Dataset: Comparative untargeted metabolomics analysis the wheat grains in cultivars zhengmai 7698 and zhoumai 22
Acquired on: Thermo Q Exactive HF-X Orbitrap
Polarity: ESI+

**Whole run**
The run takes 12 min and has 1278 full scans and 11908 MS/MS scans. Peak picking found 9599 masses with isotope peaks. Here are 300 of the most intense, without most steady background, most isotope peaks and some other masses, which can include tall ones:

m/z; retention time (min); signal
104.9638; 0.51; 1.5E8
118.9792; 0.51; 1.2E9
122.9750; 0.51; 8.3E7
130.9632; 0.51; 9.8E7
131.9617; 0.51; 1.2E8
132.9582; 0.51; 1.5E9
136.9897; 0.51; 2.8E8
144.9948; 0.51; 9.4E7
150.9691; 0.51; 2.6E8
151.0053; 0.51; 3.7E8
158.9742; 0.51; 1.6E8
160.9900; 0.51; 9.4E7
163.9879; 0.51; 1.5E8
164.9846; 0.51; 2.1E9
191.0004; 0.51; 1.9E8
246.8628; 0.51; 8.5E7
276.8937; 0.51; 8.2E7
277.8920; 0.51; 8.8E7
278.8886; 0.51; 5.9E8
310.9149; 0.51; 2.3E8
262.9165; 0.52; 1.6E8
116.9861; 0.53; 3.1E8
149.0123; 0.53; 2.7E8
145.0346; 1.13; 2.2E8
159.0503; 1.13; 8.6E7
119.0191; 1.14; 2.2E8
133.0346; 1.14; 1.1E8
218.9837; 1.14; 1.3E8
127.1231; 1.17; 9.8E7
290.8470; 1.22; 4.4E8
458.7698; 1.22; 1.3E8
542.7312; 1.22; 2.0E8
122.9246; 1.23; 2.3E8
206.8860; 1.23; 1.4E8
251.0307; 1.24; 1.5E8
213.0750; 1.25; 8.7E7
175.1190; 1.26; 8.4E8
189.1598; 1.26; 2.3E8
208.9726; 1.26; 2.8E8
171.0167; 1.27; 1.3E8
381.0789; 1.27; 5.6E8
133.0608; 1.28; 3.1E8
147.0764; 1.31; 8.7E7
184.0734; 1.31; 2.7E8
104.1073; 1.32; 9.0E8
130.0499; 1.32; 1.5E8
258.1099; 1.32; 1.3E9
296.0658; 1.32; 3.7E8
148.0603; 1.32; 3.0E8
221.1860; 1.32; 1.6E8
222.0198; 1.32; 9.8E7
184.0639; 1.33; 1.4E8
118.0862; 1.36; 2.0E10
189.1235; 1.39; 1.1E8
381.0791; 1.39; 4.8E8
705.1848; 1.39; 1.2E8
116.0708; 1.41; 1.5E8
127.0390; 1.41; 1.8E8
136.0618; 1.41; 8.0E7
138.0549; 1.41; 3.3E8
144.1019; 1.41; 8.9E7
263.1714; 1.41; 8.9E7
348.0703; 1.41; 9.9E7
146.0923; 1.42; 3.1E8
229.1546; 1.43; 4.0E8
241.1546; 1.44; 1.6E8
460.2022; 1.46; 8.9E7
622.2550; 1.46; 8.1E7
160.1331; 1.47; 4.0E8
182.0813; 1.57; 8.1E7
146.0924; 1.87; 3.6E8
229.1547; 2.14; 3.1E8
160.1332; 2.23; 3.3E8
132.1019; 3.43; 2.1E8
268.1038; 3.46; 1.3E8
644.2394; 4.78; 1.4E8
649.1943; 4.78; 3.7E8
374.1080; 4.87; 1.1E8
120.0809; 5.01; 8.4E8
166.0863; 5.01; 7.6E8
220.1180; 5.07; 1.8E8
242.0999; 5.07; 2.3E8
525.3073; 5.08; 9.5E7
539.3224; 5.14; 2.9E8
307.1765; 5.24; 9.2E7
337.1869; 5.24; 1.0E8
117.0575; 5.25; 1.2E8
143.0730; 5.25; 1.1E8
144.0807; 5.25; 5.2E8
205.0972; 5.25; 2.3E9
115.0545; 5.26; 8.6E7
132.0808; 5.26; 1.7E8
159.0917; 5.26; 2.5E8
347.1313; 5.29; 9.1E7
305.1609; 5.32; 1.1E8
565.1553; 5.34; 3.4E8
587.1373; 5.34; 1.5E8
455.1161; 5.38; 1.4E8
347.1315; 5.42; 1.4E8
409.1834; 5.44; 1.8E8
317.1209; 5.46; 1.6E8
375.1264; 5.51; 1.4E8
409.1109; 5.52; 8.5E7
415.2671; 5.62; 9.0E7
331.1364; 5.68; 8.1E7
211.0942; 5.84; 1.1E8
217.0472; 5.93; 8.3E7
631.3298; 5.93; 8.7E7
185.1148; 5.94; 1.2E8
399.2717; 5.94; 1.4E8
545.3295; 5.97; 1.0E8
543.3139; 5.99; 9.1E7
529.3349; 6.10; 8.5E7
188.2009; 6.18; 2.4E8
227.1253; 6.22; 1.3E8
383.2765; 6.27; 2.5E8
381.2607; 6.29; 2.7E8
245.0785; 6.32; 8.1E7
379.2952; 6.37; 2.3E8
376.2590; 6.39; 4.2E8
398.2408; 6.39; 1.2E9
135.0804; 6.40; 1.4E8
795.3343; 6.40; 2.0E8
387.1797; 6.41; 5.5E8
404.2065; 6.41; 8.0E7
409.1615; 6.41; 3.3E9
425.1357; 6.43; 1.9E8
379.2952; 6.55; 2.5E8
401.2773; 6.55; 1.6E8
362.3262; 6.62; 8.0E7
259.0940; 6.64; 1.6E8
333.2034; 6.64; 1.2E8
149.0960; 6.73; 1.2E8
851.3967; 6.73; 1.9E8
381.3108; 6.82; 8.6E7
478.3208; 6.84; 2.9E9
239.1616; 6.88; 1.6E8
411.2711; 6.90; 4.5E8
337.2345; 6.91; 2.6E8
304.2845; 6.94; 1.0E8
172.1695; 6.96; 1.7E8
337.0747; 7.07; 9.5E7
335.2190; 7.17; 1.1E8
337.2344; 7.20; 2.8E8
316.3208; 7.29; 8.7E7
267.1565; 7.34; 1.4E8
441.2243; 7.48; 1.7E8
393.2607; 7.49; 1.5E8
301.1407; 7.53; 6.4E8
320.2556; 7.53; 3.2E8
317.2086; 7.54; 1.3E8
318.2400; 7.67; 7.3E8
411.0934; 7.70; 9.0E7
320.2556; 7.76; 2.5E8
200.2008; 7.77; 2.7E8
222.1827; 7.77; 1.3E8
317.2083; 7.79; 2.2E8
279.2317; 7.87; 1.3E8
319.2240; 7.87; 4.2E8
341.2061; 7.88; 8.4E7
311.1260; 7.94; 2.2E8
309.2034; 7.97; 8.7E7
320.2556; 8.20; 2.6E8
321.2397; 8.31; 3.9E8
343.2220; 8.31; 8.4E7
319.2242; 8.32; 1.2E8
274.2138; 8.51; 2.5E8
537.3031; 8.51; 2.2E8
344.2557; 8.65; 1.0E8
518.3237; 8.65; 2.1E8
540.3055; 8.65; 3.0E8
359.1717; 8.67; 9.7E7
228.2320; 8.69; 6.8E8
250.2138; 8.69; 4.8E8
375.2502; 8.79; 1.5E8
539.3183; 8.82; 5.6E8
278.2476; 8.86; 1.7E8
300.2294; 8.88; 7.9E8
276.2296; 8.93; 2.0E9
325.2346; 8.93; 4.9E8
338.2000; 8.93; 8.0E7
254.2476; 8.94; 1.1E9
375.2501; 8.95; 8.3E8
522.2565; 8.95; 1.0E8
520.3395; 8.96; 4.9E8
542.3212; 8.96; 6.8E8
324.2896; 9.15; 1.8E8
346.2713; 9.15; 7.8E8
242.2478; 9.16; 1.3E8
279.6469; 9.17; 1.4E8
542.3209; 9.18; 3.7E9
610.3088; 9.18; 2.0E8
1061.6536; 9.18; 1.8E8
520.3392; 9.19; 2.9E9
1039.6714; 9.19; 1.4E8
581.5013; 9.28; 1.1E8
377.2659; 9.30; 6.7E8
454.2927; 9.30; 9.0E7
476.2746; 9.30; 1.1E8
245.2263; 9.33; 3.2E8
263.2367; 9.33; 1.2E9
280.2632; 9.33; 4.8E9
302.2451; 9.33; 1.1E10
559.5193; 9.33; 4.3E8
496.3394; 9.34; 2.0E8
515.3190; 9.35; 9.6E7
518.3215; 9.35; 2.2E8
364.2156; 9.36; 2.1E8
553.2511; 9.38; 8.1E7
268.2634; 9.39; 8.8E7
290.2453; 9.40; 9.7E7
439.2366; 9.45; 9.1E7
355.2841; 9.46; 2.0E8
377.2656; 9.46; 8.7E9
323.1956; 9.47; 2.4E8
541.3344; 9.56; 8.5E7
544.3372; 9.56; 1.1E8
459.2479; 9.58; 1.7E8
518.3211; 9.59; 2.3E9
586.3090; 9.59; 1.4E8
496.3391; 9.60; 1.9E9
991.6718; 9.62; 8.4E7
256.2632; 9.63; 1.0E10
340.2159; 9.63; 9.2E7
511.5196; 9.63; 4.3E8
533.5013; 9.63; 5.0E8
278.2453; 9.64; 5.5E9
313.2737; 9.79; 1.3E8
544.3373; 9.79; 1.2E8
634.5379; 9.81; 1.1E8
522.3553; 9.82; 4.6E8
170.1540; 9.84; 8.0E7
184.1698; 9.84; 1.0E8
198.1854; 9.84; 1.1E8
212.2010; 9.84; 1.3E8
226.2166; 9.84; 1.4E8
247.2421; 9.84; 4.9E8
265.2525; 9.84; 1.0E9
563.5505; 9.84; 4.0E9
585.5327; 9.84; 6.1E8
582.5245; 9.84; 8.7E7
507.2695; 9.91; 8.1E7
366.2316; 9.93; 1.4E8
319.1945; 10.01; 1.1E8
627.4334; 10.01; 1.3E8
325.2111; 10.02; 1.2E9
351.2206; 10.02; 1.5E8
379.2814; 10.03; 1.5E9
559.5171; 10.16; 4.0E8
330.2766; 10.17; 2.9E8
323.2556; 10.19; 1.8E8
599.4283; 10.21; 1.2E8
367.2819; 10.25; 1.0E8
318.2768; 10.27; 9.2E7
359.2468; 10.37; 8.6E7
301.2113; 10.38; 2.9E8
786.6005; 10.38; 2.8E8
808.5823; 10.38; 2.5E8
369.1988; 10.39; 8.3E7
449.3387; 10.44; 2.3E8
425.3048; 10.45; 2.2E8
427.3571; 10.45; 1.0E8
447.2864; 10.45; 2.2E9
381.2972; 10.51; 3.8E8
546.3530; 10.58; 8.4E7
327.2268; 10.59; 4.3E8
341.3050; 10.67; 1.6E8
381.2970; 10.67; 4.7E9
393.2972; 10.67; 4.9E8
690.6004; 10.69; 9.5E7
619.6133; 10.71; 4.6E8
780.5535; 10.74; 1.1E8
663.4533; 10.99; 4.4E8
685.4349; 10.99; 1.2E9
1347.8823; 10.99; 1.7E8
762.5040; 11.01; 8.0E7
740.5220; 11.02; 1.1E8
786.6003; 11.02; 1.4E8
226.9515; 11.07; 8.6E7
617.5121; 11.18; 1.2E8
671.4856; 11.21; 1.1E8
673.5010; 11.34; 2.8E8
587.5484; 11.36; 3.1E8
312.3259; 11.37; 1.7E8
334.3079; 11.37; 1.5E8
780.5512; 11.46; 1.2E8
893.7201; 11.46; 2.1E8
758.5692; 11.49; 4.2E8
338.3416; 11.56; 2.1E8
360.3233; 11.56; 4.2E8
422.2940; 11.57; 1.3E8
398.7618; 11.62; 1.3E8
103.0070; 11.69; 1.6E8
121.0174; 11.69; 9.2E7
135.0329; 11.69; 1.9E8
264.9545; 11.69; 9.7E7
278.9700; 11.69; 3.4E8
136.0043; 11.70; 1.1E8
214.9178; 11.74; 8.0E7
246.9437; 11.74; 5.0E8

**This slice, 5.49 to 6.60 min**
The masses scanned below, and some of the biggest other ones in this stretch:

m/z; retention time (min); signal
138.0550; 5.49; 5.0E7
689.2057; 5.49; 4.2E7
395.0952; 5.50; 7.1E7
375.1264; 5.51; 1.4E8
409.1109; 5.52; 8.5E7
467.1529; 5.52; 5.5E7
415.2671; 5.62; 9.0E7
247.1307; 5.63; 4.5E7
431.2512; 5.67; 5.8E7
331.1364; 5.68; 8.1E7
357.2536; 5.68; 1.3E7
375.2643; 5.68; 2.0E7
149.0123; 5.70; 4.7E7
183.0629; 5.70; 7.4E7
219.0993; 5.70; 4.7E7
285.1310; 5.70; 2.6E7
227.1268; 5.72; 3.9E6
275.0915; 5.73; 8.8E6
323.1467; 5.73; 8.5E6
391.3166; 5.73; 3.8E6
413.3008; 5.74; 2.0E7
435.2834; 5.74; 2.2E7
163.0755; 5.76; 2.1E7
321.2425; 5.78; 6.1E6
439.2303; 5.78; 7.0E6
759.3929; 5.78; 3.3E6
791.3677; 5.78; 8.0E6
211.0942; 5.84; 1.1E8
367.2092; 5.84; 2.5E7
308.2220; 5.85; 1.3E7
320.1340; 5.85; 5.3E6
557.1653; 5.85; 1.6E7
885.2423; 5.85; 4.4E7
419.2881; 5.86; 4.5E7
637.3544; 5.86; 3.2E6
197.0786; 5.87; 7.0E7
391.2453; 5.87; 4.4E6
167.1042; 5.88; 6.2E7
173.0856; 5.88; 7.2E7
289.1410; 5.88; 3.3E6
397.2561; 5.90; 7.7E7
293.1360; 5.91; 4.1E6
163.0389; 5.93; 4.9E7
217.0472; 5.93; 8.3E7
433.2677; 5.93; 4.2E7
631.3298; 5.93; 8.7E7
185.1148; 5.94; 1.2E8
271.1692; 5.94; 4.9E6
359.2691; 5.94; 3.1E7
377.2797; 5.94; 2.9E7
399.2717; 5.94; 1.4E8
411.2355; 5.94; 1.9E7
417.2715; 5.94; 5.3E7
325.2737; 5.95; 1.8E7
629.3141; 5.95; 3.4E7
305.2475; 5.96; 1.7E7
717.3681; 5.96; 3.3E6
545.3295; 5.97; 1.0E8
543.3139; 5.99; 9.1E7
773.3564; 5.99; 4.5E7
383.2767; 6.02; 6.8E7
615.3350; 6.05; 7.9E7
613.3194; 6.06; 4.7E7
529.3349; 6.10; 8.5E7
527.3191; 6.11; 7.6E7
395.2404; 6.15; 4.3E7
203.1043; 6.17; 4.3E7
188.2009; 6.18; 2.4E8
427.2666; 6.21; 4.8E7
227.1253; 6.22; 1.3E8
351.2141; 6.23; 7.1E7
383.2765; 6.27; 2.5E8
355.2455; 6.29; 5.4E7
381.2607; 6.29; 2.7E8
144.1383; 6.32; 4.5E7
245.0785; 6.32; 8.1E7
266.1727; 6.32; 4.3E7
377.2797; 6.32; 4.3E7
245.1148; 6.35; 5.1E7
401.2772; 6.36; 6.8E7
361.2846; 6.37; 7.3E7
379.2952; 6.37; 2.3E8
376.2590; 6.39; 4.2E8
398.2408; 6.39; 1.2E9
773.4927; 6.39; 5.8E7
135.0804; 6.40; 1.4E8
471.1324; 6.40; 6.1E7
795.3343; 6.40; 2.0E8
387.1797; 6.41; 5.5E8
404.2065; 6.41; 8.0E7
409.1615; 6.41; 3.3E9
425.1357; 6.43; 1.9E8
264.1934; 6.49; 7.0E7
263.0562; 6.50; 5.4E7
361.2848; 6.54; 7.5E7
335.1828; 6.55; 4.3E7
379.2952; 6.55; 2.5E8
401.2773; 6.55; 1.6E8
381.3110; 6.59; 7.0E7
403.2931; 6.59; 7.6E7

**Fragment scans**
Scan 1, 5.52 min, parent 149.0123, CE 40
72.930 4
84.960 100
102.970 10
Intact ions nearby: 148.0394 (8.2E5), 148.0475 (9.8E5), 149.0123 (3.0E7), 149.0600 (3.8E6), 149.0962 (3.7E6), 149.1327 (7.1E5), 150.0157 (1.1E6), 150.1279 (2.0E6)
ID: Reads as calcium adduct ion (CaC3H9O4+). A better scan would help confirm this.

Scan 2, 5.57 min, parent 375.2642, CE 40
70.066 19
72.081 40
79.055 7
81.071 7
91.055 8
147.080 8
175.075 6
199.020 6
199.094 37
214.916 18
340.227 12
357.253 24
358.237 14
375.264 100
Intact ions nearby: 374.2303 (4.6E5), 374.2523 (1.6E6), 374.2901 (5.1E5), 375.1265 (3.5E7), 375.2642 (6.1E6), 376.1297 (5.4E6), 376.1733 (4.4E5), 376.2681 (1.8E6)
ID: Ion formula C22H35N2O3+; adduct and structure open. Possibly formed in the source.
Fragment ions:
m/z 375.264 C22H35N2O3+ (precursor)
m/z 175.075 C11H11O2+
m/z 147.080 C10H11O+
m/z 91.055 C7H7+
m/z 81.071 C6H9+
m/z 79.055 C6H7+
m/z 72.081 C4H10N+
m/z 70.066 C4H8N+

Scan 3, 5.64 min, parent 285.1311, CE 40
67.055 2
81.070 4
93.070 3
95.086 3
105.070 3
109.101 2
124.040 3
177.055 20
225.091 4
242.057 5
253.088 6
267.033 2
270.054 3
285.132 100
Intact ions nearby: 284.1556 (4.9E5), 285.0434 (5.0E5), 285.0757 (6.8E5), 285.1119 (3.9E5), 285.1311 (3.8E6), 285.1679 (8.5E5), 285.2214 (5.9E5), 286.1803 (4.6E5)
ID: Ion formula probably C12H22NaO6+. This ion alone may not settle the call.

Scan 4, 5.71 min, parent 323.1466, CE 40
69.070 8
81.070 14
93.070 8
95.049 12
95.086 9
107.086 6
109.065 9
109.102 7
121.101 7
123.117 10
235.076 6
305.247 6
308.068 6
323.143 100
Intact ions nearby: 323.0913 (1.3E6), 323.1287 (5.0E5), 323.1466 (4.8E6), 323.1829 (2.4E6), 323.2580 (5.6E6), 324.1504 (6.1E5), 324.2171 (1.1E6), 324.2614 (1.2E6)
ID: Ranked ion formulas (unconfirmed): C15H24NaO6+, score 0.09. Small ions: 123.117 C9H15+, 121.101 C9H13+, 109.102 C8H13+, 109.065 C7H9O+, 107.086 C8H11+, 95.086 C7H11+, 95.049 C6H7O+, 93.070 C7H9+, 81.070 C6H9+, 69.070 C5H9+. The spectrum may be mixed.

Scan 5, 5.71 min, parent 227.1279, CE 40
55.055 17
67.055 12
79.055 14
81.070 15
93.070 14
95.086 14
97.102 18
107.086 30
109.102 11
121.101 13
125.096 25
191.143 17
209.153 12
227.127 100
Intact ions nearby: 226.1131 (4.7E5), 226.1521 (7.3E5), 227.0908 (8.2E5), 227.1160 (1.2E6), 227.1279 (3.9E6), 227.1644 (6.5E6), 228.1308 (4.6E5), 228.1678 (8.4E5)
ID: Ranked ion formulas (unconfirmed): C12H19O4+, score 0.82. The first would be C12H18O4 as [M+H]+. If C12H19O4+: assigned ions: 125.096 C8H13O+, 121.101 C9H13+, 109.102 C8H13+, 107.086 C8H11+, 97.102 C7H13+, 95.086 C7H11+, 93.070 C7H9+, 81.070 C6H9+, 79.055 C6H7+, 67.055 C5H7+, 55.055 C4H7+. Losses from the precursor: C5H8O4 to 95.086, C6H10O4 to 81.070. The spectrum may be mixed.

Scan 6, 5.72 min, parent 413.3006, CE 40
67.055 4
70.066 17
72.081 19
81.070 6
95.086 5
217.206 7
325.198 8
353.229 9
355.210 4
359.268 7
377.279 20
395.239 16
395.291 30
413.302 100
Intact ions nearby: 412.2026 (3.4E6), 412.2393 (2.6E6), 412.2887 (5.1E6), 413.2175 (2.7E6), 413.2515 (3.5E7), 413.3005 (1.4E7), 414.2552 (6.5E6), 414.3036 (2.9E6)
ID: Ion formula probably C22H41N2O5+. The spectrum may be mixed.
Fragment ions:
m/z 413.302 C22H41N2O5+ (precursor)
m/z 395.291 C22H39N2O4+ (H2O lost)
m/z 95.086 C7H11+
m/z 81.070 C6H9+
m/z 72.081 C4H10N+
m/z 70.066 C4H8N+
m/z 67.055 C5H7+

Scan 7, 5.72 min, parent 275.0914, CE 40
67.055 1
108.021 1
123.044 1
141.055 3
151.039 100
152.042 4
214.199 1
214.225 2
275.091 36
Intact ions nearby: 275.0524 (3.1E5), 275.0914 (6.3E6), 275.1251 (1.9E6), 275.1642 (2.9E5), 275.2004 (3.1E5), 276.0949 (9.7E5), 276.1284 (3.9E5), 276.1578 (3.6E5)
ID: Likely formula C15H14O5 ([M+H]+, ion C15H15O5+).
Candidates for C15H14O5 [M+H]+, with the chance of each:
2,2`-Dihydroxy-4,4`-dimethoxybenzophenone, COc1ccc(C(=O)c2ccc(OC)cc2O)c(O)c1 (0.19)
not listed (0.81)
Fragment ions:
m/z 275.091 C15H15O5+ (precursor)
m/z 151.039 C8H7O3+

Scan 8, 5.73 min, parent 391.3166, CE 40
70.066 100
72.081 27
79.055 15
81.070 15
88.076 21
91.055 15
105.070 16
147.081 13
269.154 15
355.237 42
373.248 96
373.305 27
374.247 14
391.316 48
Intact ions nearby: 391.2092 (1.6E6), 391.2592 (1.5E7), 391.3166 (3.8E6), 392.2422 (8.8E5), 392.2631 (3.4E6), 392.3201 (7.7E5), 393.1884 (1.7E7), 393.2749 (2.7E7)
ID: Small ions: 105.070 C8H9+, 91.055 C7H7+, 88.076 C4H10NO+, 81.070 C6H9+, 79.055 C6H7+, 72.081 C4H10N+, 70.066 C4H8N+. Commonly read as 70.066 (proline immonium), though other structures fit. The spectrum may be mixed.

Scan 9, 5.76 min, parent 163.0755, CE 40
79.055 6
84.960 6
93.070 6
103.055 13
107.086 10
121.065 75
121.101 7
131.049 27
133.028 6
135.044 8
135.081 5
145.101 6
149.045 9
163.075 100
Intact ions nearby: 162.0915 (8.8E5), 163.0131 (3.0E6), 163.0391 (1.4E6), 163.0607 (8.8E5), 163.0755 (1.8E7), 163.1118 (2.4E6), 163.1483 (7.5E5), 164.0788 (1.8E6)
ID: Ion formula C10H11O2+; adduct and structure open.
Fragment ions:
m/z 163.075 C10H11O2+ (precursor)
m/z 135.081 C9H11O+ (CO lost)
m/z 135.044 C8H7O2+ (C2H4 lost)
m/z 133.028 C8H5O2+ (C2H6 lost)
m/z 131.049 C9H7O+ (CH4O lost)
m/z 121.065 C8H9O+ (C2H2O lost)
m/z 107.086 C8H11+ (C2O2 lost)
m/z 103.055 C8H7+ (C2H4O2 lost)
m/z 93.070 C7H9+ (C3H2O2 lost)
m/z 79.055 C6H7+ (C4H4O2 lost)

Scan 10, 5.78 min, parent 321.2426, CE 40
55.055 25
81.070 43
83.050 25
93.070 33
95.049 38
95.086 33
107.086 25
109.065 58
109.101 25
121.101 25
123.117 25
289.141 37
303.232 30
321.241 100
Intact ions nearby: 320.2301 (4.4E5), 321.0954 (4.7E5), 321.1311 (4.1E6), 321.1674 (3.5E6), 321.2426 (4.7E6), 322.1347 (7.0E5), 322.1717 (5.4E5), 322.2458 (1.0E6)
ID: Likely formula C20H32O3 ([M+H]+, ion C20H33O3+).
Fragment ions:
m/z 321.241 C20H33O3+ (precursor)
m/z 123.117 C9H15+
m/z 121.101 C9H13+
m/z 109.101 C8H13+
m/z 109.065 C7H9O+
m/z 107.086 C8H11+
m/z 95.086 C7H11+
m/z 95.049 C6H7O+
m/z 93.070 C7H9+
m/z 83.050 C5H7O+
m/z 81.070 C6H9+
m/z 55.055 C4H7+

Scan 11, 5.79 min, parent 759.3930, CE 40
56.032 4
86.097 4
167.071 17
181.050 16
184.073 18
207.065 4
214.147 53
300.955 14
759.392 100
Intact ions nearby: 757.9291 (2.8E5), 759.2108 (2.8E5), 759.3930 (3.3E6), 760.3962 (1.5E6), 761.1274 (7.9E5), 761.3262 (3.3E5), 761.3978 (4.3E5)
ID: Small ions: 167.071 C9H11O3+, 86.097 C5H12N+.

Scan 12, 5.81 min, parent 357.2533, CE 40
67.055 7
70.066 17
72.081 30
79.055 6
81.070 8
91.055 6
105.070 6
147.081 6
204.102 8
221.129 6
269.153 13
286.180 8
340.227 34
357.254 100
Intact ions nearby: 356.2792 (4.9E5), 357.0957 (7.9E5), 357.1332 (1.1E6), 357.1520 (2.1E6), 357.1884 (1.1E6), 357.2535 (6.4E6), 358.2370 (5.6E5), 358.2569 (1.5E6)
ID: Ion formula probably C22H33N2O2+.
Fragment ions:
m/z 357.254 C22H33N2O2+ (precursor)
m/z 340.227 C22H30NO2+ (NH3 lost)
m/z 286.180 C18H24NO2+ (C4H9N lost)
m/z 221.129 C12H17N2O2+
m/z 204.102 C12H14NO2+
m/z 147.081 C10H11O+
m/z 105.070 C8H9+
m/z 91.055 C7H7+
m/z 81.070 C6H9+
m/z 79.055 C6H7+
m/z 72.081 C4H10N+
m/z 70.066 C4H8N+
m/z 67.055 C5H7+

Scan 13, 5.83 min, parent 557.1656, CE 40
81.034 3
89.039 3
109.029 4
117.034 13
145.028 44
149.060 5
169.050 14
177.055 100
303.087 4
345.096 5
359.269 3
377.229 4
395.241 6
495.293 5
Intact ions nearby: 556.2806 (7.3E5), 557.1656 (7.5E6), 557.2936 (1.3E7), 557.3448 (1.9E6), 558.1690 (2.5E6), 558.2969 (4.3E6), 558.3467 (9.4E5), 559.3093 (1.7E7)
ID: Ion formula C28H29O12+; adduct and structure open. Class: Cinnamic acids and derivatives.
Fragment ions:
m/z 303.087 C16H15O6+
m/z 177.055 C10H9O3+
m/z 169.050 C8H9O4+
m/z 149.060 C9H9O2+
m/z 145.028 C9H5O2+
m/z 117.034 C8H5O+
m/z 109.029 C6H5O2+

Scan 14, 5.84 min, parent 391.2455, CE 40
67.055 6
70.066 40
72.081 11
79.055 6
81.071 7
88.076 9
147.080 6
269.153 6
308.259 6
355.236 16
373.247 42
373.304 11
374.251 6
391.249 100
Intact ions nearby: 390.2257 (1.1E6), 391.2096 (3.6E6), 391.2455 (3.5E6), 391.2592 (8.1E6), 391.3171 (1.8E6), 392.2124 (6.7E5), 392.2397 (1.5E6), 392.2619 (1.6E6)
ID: Small ions: 88.076 C4H10NO+, 81.071 C6H9+, 79.055 C6H7+, 72.081 C4H10N+, 70.066 C4H8N+, 67.055 C5H7+. Commonly read as 70.066 (proline immonium), though other structures fit. The spectrum may be mixed.

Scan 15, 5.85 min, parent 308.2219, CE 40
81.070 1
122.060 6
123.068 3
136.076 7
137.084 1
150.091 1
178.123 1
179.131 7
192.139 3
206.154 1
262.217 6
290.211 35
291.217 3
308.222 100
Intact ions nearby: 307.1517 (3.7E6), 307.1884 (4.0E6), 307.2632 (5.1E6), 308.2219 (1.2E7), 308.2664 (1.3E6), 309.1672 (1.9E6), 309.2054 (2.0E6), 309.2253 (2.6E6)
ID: Likely formula C18H29NO3 ([M+H]+, ion C18H30NO3+). Class: Pyridines and derivatives.
Fragment ions:
m/z 308.222 C18H30NO3+ (precursor)
m/z 290.211 C18H28NO2+ (H2O lost)
m/z 262.217 C17H28NO+ (CH2O2 lost)
m/z 192.139 C12H18NO+
m/z 179.131 C11H17NO+•
m/z 136.076 C8H10NO+
m/z 122.060 C7H8NO+

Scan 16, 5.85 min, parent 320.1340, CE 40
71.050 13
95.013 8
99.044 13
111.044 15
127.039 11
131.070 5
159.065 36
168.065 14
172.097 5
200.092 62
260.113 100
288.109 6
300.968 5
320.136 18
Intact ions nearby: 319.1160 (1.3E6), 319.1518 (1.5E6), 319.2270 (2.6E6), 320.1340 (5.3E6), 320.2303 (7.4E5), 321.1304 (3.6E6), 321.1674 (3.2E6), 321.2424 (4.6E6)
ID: Ion formula C13H22NO8+; adduct and structure open. Class: Carboxylic acids and derivatives.
Fragment ions:
m/z 320.136 C13H22NO8+ (precursor)
m/z 288.109 C12H18NO7+ (CH4O lost)
m/z 260.113 C11H18NO6+ (C2H4O2 lost)
m/z 200.092 C9H14NO4+
m/z 172.097 C8H14NO3+
m/z 168.065 C8H10NO3+
m/z 159.065 C7H11O4+
m/z 131.070 C6H11O3+
m/z 127.039 C6H7O3+
m/z 111.044 C6H7O2+
m/z 99.044 C5H7O2+
m/z 95.013 C5H3O2+
m/z 71.050 C4H7O+

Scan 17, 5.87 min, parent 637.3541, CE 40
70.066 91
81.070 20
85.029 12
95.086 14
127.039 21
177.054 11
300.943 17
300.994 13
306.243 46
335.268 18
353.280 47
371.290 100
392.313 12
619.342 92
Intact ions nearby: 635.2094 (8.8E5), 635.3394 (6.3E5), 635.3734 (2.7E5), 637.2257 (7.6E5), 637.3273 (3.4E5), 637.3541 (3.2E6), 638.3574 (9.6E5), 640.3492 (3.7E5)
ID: Ranked ion formulas (unconfirmed): C25H59N4O8P2S+, score 0.17. Small ions: 95.086 C7H11+, 85.029 C4H5O2+, 81.070 C6H9+, 70.066 C4H8N+. Commonly read as 70.066 (proline immonium), though other structures fit.

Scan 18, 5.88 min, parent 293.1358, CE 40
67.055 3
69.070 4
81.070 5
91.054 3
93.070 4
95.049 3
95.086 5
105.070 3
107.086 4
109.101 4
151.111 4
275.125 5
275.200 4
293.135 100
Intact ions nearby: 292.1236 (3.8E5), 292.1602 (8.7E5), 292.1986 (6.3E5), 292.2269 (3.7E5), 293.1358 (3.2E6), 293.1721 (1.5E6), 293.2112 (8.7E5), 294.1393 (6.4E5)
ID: Likely formula C14H22O5 ([M+Na]+, ion C14H22NaO5+).
Fragment ions:
m/z 293.135 C14H22NaO5+ (precursor)
m/z 275.125 C14H20NaO4+ (H2O lost)
m/z 151.111 C10H15O+
m/z 109.101 C8H13+
m/z 107.086 C8H11+
m/z 105.070 C8H9+
m/z 95.086 C7H11+
m/z 95.049 C6H7O+
m/z 93.070 C7H9+
m/z 91.054 C7H7+
m/z 81.070 C6H9+
m/z 69.070 C5H9+
m/z 67.055 C5H7+

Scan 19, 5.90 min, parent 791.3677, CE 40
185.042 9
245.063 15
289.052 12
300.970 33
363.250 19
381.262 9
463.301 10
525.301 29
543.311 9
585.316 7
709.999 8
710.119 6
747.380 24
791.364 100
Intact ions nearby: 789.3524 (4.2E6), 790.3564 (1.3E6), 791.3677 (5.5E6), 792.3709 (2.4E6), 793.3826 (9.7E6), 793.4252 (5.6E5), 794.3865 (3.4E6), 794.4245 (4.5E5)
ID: Losses from the precursor: CO2 to 747.380.

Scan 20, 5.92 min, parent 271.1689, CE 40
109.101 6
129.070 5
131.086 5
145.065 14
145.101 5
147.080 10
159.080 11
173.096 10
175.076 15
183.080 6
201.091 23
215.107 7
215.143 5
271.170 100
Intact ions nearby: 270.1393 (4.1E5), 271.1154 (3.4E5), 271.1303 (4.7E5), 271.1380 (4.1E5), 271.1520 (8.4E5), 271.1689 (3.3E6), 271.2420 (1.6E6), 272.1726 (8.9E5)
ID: Ion formula C18H23O2+; adduct and structure open.
Fragment ions:
m/z 271.170 C18H23O2+ (precursor)
m/z 215.143 C15H19O+ (C3H4O lost)
m/z 215.107 C14H15O2+ (C4H8 lost)
m/z 201.091 C13H13O2+ (C5H10 lost)
m/z 183.080 C13H11O+ (C5H12O lost)
m/z 175.076 C11H11O2+ (C7H12 lost)
m/z 173.096 C12H13O+ (C6H10O lost)
m/z 159.080 C11H11O+
m/z 147.080 C10H11O+
m/z 145.101 C11H13+
m/z 145.065 C10H9O+
m/z 131.086 C10H11+
m/z 129.070 C10H9+
m/z 109.101 C8H13+

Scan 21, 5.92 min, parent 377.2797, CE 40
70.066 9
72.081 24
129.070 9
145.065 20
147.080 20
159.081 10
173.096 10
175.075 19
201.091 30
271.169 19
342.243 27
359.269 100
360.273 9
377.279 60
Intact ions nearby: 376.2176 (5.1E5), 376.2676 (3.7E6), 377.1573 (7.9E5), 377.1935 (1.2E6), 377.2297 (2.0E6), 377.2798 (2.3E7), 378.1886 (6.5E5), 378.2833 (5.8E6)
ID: Ion formula C22H37N2O3+; adduct and structure open.
Fragment ions:
m/z 377.279 C22H37N2O3+ (precursor)
m/z 359.269 C22H35N2O2+ (H2O lost)
m/z 342.243 C22H32NO2+ (H2O + NH3 lost)
m/z 201.091 C13H13O2+
m/z 175.075 C11H11O2+
m/z 173.096 C12H13O+
m/z 159.081 C11H11O+
m/z 147.080 C10H11O+
m/z 145.065 C10H9O+
m/z 129.070 C10H9+
m/z 72.081 C4H10N+
m/z 70.066 C4H8N+

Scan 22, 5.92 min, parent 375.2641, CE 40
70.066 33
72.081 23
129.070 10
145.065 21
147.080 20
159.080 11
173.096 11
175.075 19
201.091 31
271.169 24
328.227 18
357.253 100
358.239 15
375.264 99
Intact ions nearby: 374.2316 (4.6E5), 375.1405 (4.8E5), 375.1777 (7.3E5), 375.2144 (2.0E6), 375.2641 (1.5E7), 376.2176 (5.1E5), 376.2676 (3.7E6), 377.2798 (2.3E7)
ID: Ion formula C22H35N2O3+; adduct and structure open.
Fragment ions:
m/z 375.264 C22H35N2O3+ (precursor)
m/z 358.239 C22H32NO3+ (NH3 lost)
m/z 271.169 C18H23O2+
m/z 201.091 C13H13O2+
m/z 175.075 C11H11O2+
m/z 173.096 C12H13O+
m/z 159.080 C11H11O+
m/z 147.080 C10H11O+
m/z 145.065 C10H9O+
m/z 129.070 C10H9+
m/z 72.081 C4H10N+
m/z 70.066 C4H8N+

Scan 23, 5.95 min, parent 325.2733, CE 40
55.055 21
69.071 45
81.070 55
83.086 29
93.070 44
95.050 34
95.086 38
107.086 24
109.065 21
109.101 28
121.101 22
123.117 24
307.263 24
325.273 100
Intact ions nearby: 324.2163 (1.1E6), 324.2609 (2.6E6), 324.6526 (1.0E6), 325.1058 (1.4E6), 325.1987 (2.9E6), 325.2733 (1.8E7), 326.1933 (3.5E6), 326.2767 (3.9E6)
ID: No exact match. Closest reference: FA 18:2 ([M+H]+ 281.2475), shifted by +44.0262 (+C2H4O). That gives C20H36O3 ([M+H]+). The formula is firmer than the structure.
Fragment ions:
m/z 325.273 C20H37O3+ (precursor)
m/z 123.117 C9H15+
m/z 121.101 C9H13+
m/z 109.101 C8H13+
m/z 109.065 C7H9O+
m/z 107.086 C8H11+
m/z 95.086 C7H11+
m/z 95.050 C6H7O+
m/z 93.070 C7H9+
m/z 83.086 C6H11+
m/z 81.070 C6H9+
m/z 69.071 C5H9+
m/z 55.055 C4H7+

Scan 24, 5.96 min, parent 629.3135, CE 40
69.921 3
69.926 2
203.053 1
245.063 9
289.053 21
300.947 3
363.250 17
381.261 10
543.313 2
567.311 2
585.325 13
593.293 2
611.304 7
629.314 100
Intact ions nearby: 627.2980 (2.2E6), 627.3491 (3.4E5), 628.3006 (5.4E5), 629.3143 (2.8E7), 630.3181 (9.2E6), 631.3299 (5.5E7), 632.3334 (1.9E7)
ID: Likely formula C29H50O13 ([M+Na]+, ion C29H50NaO13+).
Fragment ions:
m/z 629.314 C29H50NaO13+ (precursor)
m/z 611.304 C29H48NaO12+ (H2O lost)
m/z 585.325 C28H50NaO11+ (CO2 lost)
m/z 381.261 C20H38NaO5+
m/z 289.053 C9H14NaO9+
m/z 245.063 C8H14NaO7+
m/z 203.053 C6H12NaO6+

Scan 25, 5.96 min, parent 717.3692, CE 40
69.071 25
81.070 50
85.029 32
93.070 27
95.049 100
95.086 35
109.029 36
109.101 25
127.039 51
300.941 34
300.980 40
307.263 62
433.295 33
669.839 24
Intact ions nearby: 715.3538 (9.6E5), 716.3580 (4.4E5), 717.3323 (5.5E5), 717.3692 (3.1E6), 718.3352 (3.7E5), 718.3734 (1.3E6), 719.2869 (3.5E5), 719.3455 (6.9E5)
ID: Small ions: 127.039 C6H7O3+, 109.101 C8H13+, 109.029 C6H5O2+, 95.086 C7H11+, 95.049 C6H7O+, 93.070 C7H9+, 85.029 C4H5O2+, 81.070 C6H9+, 69.071 C5H9+.

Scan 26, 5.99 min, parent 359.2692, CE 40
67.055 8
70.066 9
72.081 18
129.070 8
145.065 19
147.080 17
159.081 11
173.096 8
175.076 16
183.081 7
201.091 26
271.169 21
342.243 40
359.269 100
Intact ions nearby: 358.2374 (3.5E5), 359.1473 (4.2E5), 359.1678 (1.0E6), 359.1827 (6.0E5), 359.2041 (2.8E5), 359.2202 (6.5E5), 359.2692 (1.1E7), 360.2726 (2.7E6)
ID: Appears at about the same time as scan 21, whose fragments include this mass, so it may be a piece formed before the scan. Without that clue: Ion formula probably C22H35N2O2+.
Fragment ions:
m/z 359.269 C22H35N2O2+ (precursor)
m/z 342.243 C22H32NO2+ (NH3 lost)
m/z 271.169 C18H23O2+ (C4H12N2 lost)
m/z 201.091 C13H13O2+
m/z 183.081 C13H11O+
m/z 175.076 C11H11O2+
m/z 173.096 C12H13O+
m/z 159.081 C11H11O+
m/z 147.080 C10H11O+
m/z 145.065 C10H9O+
m/z 129.070 C10H9+
m/z 72.081 C4H10N+
m/z 70.066 C4H8N+
m/z 67.055 C5H7+

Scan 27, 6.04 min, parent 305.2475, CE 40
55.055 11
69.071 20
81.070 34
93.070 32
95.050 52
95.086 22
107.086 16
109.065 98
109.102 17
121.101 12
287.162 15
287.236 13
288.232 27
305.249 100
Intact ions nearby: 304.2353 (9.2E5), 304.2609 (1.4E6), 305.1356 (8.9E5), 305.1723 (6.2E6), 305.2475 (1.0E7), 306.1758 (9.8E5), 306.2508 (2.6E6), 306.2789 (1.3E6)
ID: Ion formula C20H33O2+; adduct and structure open.
Fragment ions:
m/z 305.249 C20H33O2+ (precursor)
m/z 121.101 C9H13+
m/z 109.102 C8H13+
m/z 109.065 C7H9O+
m/z 107.086 C8H11+
m/z 95.086 C7H11+
m/z 95.050 C6H7O+
m/z 93.070 C7H9+
m/z 81.070 C6H9+
m/z 69.071 C5H9+
m/z 55.055 C4H7+

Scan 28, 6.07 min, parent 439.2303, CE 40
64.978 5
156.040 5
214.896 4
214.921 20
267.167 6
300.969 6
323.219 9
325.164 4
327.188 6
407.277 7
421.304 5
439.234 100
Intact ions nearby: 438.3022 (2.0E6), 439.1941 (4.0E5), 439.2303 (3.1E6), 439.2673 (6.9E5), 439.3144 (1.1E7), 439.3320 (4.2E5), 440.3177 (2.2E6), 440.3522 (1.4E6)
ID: Ion formula probably C21H36NaO8+. A better scan would help confirm this. The spectrum may be mixed.

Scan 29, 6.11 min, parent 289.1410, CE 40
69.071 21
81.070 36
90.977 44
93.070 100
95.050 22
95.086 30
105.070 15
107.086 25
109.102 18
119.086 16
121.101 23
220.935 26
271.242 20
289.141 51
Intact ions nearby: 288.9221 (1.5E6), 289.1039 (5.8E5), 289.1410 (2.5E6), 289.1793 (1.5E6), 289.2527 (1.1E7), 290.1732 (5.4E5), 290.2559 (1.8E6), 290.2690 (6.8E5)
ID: Likely formula C15H22O4 ([M+Na]+, ion C15H22NaO4+).
Fragment ions:
m/z 289.141 C15H22NaO4+ (precursor)
m/z 121.101 C9H13+
m/z 119.086 C9H11+
m/z 109.102 C8H13+
m/z 107.086 C8H11+
m/z 105.070 C8H9+
m/z 95.086 C7H11+
m/z 95.050 C6H7O+
m/z 93.070 C7H9+
m/z 81.070 C6H9+
m/z 69.071 C5H9+

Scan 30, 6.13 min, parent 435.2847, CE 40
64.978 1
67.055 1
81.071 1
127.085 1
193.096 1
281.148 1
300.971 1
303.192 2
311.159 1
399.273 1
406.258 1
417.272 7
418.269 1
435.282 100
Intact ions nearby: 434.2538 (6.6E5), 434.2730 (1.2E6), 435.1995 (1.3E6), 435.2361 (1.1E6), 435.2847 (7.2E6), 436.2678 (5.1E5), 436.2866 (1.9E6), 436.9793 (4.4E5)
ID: Small ions: 81.071 C6H9+, 67.055 C5H7+.

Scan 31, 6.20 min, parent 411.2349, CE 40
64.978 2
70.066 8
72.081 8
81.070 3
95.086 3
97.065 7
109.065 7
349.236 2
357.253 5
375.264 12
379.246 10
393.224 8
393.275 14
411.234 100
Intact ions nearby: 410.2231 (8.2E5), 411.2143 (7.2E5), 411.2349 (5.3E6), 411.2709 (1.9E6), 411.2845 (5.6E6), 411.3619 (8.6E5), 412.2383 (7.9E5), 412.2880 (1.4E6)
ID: Small ions: 109.065 C7H9O+, 97.065 C6H9O+, 95.086 C7H11+, 81.070 C6H9+, 72.081 C4H10N+, 70.066 C4H8N+. Commonly read as 70.066 (proline immonium), though other structures fit. The spectrum may be mixed.

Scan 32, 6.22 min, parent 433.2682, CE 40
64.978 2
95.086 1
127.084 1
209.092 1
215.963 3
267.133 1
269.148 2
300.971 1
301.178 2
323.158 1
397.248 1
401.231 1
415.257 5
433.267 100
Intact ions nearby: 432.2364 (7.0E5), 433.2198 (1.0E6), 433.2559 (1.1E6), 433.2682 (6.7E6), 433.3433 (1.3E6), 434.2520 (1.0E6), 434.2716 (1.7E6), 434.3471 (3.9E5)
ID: Losses from the precursor: 2 H2O to 397.248. Small ions: 95.086 C7H11+.

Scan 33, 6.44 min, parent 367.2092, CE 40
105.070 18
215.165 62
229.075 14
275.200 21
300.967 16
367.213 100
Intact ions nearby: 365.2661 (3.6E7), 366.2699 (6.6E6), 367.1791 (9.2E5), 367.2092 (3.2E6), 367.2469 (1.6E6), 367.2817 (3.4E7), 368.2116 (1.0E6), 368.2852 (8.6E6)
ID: Ion formula probably C18H32NaO6+. This ion alone may not settle the call. The spectrum may be mixed.
Fragment ions:
m/z 367.213 C18H32NaO6+ (precursor)
m/z 215.165 C12H23O3+
m/z 105.070 C8H9+

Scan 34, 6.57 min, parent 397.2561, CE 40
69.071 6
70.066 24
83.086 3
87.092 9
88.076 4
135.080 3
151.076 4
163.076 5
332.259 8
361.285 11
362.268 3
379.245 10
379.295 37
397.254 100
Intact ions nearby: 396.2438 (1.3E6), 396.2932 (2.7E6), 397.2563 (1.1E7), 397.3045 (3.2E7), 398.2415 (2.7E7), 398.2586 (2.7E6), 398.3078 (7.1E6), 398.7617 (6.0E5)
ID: Small ions: 135.080 C9H11O+, 88.076 C4H10NO+, 87.092 C4H11N2+, 83.086 C6H11+, 70.066 C4H8N+, 69.071 C5H9+. Commonly read as 70.066 (proline immonium), though other structures fit. The spectrum may be mixed.

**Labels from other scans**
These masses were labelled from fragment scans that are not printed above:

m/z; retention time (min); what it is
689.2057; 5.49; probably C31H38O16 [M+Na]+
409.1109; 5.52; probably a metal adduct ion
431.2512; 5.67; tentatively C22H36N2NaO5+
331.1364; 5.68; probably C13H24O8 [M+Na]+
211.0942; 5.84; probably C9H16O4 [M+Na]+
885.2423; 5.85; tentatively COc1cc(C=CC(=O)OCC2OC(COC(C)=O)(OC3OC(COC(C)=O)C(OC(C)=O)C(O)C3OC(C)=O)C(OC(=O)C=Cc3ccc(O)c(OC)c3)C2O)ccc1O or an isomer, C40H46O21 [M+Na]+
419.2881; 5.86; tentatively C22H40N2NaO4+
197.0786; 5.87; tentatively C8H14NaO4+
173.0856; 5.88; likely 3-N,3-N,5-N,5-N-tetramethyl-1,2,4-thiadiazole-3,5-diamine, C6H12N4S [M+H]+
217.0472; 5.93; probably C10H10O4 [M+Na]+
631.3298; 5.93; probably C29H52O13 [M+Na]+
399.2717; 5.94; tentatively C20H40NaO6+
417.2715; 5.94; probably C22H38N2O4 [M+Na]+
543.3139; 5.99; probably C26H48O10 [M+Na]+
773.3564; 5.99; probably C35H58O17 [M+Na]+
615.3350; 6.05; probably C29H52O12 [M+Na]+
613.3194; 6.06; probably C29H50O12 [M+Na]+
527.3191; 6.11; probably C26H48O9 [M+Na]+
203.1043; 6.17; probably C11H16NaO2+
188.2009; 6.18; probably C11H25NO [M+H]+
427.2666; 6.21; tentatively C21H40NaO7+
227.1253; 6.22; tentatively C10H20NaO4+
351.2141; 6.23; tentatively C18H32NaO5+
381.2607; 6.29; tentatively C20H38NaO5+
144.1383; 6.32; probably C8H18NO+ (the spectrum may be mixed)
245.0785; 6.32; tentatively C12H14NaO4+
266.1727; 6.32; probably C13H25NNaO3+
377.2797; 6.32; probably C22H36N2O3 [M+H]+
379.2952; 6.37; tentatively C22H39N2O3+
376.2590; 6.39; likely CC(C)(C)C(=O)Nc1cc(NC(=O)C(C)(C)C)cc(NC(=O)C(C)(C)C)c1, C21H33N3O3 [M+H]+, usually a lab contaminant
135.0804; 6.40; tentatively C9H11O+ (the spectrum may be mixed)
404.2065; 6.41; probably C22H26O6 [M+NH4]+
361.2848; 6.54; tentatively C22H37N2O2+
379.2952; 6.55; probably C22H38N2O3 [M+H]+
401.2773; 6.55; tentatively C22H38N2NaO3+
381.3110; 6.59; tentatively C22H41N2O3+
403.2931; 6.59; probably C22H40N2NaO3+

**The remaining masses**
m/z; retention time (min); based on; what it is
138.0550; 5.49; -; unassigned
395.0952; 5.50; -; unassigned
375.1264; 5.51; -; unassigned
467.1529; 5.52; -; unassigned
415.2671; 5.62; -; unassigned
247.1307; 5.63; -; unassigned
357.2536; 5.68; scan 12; tentatively C22H33N2O2+
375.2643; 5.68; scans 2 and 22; C22H35N2O3+
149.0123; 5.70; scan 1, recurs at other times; probably a calcium adduct ion (perhaps background, or a peak's tail)
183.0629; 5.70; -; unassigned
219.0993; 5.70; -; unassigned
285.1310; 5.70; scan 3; tentatively C12H22NaO6+
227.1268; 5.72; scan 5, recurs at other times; unassigned (perhaps background, or a peak's tail)
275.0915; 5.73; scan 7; probably C15H14O5 [M+H]+
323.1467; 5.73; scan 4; unassigned
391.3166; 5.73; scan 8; unassigned
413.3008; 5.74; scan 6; tentatively C22H41N2O5+ (the spectrum may be mixed)
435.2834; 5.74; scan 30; unassigned
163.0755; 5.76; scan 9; C10H11O2+
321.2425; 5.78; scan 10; probably C20H32O3 [M+H]+
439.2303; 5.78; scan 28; tentatively C21H36NaO8+ (the spectrum may be mixed)
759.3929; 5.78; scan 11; unassigned
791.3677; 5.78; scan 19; unassigned
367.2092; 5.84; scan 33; tentatively C18H32NaO6+ (the spectrum may be mixed)
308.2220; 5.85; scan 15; probably C18H29NO3 [M+H]+
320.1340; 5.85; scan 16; C13H22NO8+
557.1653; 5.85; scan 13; C28H29O12+
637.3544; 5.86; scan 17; unassigned
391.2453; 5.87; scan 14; unassigned
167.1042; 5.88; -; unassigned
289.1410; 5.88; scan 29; probably C15H22O4 [M+Na]+
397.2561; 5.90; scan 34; unassigned
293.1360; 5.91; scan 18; probably C14H22O5 [M+Na]+
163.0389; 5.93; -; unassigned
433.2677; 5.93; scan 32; unassigned
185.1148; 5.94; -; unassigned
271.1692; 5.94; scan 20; C18H23O2+
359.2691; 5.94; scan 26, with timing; C22H35N2O2+, probably an in-source fragment of the molecule that gives 377.2797 (C22H37N2O3+)
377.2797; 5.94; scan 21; C22H37N2O3+
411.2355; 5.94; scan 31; unassigned
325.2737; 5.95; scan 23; probably C20H36O3 [M+H]+
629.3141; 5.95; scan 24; probably C29H50O13 [M+Na]+
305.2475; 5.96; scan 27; C20H33O2+
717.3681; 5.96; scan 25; unassigned
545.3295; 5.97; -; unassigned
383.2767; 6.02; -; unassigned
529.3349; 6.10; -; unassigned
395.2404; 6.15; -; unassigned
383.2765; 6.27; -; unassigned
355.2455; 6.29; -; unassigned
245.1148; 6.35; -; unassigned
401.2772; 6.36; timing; probably [M+Na]+ of the molecule that gives 379.2952 (tentatively C22H38N2O3)
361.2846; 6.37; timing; probably [M+H-H2O]+ of the molecule that gives 379.2952 (tentatively C22H38N2O3)
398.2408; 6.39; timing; probably [M+Na]+ of the molecule that gives 376.2590 (C21H33N3O3), usually a lab contaminant
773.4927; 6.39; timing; probably [2M+Na]+ of the molecule that gives 376.2590 (C21H33N3O3), usually a lab contaminant
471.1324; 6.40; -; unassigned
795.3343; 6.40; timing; probably [2M+Na]+ of the molecule that gives 404.2065 (C22H26O6)
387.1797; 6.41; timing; probably [M+H]+ of the molecule that gives 404.2065 (C22H26O6)
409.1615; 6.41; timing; probably [M+Na]+ of the molecule that gives 404.2065 (C22H26O6)
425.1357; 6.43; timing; probably [M+K]+ of the molecule that gives 404.2065 (C22H26O6)
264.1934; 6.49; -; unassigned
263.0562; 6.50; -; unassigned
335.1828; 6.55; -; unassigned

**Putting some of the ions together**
- At 6.37 min, 3 masses probably come from one molecule, C22H38N2O3: 379.2952 [M+H]+, 401.2772 [M+Na]+ and 361.2846 [M+H-H2O]+.
- At 6.39 min, 3 masses probably come from one molecule, likely CC(C)(C)C(=O)Nc1cc(NC(=O)C(C)(C)C)cc(NC(=O)C(C)(C)C)c1 (C21H33N3O3), usually a lab contaminant: 376.2590 [M+H]+, 398.2408 [M+Na]+ and 773.4927 [2M+Na]+.
- At 6.41 min, 5 masses probably come from one molecule, C22H26O6: 404.2065 [M+NH4]+, 387.1797 [M+H]+, 409.1615 [M+Na]+, 425.1357 [M+K]+ and 795.3343 [2M+Na]+.